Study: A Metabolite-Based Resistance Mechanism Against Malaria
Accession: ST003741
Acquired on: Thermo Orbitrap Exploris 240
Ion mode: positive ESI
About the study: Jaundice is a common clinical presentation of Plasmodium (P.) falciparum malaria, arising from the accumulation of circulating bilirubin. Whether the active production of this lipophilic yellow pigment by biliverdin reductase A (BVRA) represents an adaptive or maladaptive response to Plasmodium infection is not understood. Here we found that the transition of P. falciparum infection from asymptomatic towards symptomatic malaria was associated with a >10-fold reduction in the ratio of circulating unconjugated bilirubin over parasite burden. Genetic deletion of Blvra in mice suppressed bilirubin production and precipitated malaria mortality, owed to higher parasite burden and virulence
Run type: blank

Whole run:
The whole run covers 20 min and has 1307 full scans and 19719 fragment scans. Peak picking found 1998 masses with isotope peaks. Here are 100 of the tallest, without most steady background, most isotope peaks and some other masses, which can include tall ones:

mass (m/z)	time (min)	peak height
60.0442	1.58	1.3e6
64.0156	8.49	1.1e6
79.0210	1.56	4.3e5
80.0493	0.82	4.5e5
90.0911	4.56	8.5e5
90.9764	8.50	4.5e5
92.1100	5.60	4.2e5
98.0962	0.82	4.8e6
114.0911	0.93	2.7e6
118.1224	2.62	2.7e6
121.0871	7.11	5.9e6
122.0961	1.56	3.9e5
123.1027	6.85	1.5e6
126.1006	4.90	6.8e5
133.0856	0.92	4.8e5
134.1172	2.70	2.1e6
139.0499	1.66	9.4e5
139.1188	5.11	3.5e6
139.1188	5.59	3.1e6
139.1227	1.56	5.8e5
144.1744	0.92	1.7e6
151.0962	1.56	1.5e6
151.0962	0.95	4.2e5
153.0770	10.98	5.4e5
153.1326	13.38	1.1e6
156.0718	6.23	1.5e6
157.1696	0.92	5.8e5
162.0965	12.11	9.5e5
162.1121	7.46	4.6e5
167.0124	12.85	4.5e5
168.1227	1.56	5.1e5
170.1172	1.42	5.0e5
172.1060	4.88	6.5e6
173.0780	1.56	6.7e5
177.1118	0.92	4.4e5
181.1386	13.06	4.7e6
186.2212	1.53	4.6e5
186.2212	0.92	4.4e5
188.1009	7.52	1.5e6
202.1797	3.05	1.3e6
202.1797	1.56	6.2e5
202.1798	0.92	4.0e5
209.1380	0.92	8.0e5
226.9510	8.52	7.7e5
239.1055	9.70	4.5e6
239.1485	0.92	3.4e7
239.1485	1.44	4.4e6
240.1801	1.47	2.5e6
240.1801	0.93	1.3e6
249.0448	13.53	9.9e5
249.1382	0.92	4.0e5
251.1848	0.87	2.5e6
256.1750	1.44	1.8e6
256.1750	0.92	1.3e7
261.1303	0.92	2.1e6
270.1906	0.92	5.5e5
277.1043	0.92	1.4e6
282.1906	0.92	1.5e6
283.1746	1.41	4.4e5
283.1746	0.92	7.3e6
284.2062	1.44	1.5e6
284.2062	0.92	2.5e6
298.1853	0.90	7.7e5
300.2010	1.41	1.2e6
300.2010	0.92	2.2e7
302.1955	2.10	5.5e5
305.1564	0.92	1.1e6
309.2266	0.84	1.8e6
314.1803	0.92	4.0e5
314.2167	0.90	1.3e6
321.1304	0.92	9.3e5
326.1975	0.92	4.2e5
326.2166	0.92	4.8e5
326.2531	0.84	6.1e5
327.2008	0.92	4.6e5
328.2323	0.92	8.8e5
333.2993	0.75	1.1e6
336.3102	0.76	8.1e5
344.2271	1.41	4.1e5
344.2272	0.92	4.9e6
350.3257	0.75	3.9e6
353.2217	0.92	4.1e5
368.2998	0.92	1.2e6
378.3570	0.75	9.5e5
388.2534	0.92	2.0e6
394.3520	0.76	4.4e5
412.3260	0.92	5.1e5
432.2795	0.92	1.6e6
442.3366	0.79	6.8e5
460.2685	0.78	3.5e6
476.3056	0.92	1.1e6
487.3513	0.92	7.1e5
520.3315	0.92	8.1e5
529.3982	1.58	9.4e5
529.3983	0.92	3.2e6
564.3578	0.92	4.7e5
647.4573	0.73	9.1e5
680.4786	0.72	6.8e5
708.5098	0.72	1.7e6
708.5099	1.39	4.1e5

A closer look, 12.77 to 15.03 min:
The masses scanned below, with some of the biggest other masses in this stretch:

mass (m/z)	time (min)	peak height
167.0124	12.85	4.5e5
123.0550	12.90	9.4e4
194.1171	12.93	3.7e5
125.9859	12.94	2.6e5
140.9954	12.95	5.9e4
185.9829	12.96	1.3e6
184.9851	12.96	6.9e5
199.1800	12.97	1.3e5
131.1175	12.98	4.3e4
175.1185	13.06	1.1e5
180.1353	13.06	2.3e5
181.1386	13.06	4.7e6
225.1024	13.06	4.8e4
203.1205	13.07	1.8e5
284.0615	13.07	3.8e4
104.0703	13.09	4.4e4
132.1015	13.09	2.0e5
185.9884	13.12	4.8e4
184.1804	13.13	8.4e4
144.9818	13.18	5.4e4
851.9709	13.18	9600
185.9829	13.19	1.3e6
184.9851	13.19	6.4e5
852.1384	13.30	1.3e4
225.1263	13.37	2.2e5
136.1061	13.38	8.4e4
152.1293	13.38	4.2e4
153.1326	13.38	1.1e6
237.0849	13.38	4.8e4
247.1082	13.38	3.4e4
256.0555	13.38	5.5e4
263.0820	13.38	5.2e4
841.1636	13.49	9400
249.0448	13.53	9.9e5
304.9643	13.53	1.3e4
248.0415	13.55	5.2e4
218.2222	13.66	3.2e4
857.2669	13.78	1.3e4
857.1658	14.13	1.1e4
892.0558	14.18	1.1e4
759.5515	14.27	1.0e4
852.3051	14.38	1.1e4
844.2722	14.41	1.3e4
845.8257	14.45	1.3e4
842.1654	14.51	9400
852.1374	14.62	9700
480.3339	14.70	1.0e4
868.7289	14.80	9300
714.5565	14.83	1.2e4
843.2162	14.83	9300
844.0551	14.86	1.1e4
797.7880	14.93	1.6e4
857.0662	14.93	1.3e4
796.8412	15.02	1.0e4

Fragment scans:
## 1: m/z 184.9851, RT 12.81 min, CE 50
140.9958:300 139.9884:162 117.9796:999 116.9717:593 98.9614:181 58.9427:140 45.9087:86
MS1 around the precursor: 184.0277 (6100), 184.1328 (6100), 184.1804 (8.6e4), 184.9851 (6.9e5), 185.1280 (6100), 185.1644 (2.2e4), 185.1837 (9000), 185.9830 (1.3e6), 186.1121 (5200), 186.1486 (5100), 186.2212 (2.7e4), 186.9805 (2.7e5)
Likely inorganic or metal-containing ion.

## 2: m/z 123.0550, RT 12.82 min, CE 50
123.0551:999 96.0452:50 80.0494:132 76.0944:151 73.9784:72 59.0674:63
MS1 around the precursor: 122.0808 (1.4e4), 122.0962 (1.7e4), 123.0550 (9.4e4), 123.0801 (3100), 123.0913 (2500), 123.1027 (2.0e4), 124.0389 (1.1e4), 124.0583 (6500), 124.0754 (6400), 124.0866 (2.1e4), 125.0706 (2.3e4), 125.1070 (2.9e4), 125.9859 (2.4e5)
The ion is C6H7N2O+. A better scan would help confirm this.

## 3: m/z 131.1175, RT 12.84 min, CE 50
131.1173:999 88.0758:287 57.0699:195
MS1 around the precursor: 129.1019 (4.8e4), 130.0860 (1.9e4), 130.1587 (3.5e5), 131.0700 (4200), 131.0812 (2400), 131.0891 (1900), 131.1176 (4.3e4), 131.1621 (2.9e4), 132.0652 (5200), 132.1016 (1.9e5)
Likely formula C6H14N2O ([M+H]+, ion C6H15N2O+).
Fragment ions:
131.1173 = C6H15N2O+ (precursor)
88.0758 = C4H10NO+
57.0699 = C4H9+

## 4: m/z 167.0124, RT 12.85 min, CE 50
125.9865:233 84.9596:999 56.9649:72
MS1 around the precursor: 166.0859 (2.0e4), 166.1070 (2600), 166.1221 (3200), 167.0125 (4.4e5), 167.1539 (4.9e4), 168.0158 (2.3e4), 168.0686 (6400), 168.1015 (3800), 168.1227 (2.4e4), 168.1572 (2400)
Likely inorganic or metal-containing ion. A better scan would help confirm this.

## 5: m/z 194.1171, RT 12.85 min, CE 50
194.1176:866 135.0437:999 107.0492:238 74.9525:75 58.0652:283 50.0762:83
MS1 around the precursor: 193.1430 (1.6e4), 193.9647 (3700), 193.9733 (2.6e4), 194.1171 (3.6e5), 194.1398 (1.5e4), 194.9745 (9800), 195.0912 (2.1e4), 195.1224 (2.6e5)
Losses from the precursor: C3H9N to 135.0437. No formula scored well. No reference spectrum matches.

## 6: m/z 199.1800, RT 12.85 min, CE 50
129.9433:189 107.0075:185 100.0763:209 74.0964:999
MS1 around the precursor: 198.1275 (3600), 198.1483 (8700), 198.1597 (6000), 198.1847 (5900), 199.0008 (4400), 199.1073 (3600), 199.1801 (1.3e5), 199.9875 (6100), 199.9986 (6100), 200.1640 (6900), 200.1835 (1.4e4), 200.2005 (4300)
Likely formula C11H22N2O ([M+H]+, ion C11H23N2O+). Class: Organic carbonic acids and derivatives.
Structure candidates for C11H22N2O [M+H]+, most likely first:
3-cyclohexyl-1,1-diethylurea, CCN(CC)C(=O)NC1CCCCC1 0.20
none of these 0.80
Fragment ions:
100.0763 = C5H10NO+
74.0964 = C4H12N+

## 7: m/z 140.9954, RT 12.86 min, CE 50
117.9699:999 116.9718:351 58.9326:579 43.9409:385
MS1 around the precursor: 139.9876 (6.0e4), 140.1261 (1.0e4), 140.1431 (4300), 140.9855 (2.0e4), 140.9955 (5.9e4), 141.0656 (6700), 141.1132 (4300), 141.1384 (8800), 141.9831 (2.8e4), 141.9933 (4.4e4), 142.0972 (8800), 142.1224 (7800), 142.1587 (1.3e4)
Likely inorganic or metal-containing ion. A better scan would help confirm this.

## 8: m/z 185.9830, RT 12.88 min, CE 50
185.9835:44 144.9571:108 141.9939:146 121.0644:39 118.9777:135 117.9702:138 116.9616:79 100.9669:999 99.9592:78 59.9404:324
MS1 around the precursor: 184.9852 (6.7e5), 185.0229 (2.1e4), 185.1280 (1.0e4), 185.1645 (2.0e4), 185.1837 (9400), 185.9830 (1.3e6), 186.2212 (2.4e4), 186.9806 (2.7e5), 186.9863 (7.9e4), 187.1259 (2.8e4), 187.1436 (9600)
Likely inorganic or metal-containing ion.

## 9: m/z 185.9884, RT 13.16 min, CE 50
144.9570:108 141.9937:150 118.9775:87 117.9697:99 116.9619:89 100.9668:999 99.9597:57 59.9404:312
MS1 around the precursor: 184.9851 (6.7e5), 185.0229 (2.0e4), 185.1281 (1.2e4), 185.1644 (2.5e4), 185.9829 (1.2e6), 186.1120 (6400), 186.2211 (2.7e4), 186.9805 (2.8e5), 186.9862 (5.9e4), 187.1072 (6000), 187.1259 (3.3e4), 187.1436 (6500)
Likely inorganic or metal-containing ion. The spectrum may be mixed.

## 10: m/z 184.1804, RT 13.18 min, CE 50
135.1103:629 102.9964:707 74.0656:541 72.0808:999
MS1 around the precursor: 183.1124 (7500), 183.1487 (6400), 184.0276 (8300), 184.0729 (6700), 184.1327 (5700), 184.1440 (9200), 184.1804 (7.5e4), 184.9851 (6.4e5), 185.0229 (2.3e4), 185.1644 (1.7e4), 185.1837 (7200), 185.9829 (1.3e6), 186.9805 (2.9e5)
The ion is C10H22N3+. A better scan would help confirm this. Some main peaks are unassigned, so the spectrum may be mixed.

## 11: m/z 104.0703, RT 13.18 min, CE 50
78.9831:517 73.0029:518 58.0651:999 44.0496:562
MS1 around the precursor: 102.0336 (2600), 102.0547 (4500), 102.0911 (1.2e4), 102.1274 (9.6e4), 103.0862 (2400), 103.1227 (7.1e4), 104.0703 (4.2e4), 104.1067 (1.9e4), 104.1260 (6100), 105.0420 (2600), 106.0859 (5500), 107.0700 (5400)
Likely formula C4H9NO2 ([M+H]+, ion C4H10NO2+).
Structure candidates for C4H9NO2 [M+H]+, most likely first:
Dimethylglycine, CN(C)CC(=O)O 0.26
none of these 0.74
Fragment ions:
58.0651 = C3H8N+
44.0496 = C2H6N+

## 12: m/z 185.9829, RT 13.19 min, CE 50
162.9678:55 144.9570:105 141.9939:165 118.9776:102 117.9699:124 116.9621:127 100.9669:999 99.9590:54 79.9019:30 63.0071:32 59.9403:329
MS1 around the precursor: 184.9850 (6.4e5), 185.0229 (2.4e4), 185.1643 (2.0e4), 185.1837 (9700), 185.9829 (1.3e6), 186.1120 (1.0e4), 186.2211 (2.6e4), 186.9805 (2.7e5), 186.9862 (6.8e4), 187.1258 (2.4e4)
Likely inorganic or metal-containing ion.

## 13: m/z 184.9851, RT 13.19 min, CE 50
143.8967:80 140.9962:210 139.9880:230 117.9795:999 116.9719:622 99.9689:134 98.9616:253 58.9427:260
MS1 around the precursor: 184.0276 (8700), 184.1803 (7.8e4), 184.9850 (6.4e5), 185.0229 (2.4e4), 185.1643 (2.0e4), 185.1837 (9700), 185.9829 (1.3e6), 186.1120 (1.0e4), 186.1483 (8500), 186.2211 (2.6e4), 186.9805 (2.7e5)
Likely inorganic or metal-containing ion.

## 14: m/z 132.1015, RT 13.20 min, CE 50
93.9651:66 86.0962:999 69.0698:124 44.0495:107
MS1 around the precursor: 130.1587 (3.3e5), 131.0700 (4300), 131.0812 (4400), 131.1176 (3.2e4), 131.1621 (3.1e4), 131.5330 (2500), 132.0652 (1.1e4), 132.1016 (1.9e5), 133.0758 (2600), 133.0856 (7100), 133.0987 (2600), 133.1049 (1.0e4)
Likely Leucine, CC(C)CC(N)C(=O)O or a close isomer (C6H13NO2, [M+H]+). Class: Carboxylic acids and derivatives.
Fragment ions:
86.0962 = C5H12N+
69.0698 = C5H9+
44.0495 = C2H6N+

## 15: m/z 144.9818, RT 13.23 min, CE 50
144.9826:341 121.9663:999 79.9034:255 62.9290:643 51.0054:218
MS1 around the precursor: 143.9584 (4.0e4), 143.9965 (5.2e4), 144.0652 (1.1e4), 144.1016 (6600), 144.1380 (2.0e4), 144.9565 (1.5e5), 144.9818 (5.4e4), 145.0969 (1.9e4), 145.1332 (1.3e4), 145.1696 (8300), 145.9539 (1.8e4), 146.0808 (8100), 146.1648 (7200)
Likely inorganic or metal-containing ion. The spectrum may be mixed.

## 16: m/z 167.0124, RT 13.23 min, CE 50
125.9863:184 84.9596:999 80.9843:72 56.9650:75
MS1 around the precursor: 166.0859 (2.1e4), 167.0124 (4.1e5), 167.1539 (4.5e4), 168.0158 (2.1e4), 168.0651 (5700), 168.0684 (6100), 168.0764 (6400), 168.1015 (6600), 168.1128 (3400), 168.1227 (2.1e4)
Likely inorganic or metal-containing ion.

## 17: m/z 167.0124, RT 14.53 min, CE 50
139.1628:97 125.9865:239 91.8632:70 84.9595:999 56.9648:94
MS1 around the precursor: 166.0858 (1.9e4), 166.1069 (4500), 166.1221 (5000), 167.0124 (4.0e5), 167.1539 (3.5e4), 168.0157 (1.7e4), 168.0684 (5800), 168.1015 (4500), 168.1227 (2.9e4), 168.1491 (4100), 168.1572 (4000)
Likely inorganic or metal-containing ion.

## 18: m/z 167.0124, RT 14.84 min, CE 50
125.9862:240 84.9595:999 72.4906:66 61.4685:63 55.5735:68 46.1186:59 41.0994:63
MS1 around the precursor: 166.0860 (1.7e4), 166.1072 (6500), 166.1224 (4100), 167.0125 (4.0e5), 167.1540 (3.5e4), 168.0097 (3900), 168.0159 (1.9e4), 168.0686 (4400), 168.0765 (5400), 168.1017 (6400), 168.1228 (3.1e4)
Likely calcium adduct ion: CaC5H7N2O2+. A better scan would help confirm this.

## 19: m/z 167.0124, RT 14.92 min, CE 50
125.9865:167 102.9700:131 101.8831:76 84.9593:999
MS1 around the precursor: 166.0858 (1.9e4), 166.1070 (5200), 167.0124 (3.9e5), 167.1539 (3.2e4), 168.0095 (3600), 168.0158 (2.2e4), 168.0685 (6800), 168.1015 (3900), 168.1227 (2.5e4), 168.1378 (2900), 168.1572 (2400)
Likely inorganic or metal-containing ion.

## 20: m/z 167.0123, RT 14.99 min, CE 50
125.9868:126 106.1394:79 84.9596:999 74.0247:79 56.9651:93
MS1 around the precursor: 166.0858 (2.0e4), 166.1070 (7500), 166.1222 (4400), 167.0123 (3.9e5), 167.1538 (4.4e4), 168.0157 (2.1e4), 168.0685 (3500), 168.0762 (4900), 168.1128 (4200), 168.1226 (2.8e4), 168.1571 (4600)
Likely inorganic or metal-containing ion.

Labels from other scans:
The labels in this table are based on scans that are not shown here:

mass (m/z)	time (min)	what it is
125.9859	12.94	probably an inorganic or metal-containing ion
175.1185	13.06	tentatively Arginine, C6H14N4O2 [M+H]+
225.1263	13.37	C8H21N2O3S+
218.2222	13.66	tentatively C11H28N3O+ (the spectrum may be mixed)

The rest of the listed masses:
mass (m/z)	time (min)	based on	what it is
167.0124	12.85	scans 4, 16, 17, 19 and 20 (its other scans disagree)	probably an inorganic or metal-containing ion
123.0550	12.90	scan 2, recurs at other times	probably C6H7N2O+ (perhaps background, or a peak's tail)
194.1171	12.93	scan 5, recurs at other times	no label (perhaps background, or a peak's tail)
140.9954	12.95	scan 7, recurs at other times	probably an inorganic or metal-containing ion (perhaps background, or a peak's tail)
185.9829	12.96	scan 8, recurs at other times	probably an inorganic or metal-containing ion (perhaps background, or a peak's tail)
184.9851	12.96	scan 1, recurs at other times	probably an inorganic or metal-containing ion (perhaps background, or a peak's tail)
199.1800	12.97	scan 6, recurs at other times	probably C11H22N2O [M+H]+ (perhaps background, or a peak's tail)
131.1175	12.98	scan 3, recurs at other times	probably C6H14N2O [M+H]+ (perhaps background, or a peak's tail)
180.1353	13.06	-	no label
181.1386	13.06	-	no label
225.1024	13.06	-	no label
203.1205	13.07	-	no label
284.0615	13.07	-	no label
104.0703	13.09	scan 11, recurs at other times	probably C4H9NO2 [M+H]+ (perhaps background, or a peak's tail)
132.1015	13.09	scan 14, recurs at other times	likely Leucine or an isomer, C6H13NO2 [M+H]+ (perhaps background, or a peak's tail)
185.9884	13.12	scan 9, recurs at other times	probably an inorganic or metal-containing ion (perhaps background, or a peak's tail)
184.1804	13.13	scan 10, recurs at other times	probably C10H22N3+ (the spectrum may be mixed) (perhaps background, or a peak's tail)
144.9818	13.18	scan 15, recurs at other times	probably an inorganic or metal-containing ion (perhaps background, or a peak's tail)
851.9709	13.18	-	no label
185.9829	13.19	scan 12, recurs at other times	probably an inorganic or metal-containing ion (perhaps background, or a peak's tail)
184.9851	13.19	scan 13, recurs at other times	probably an inorganic or metal-containing ion (perhaps background, or a peak's tail)
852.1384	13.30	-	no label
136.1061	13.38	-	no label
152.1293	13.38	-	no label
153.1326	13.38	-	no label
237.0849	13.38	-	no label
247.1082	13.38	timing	probably [M+Na]+ of the molecule that gives 225.1263 (C8H20N2O3S)
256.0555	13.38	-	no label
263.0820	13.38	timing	probably [M+K]+ of the molecule that gives 225.1263 (C8H20N2O3S)
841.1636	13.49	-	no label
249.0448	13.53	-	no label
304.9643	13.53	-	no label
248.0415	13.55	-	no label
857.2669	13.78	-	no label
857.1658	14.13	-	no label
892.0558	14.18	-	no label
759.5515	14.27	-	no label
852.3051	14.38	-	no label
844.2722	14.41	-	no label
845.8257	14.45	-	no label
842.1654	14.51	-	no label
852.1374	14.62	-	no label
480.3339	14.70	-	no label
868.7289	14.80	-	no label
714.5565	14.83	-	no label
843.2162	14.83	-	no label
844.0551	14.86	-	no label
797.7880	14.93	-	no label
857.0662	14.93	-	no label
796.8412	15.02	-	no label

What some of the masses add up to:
- At 13.37 min, 3 masses probably come from one molecule, C8H20N2O3S: 225.1263 [M+H]+, 247.1082 [M+Na]+ and 263.0820 [M+K]+.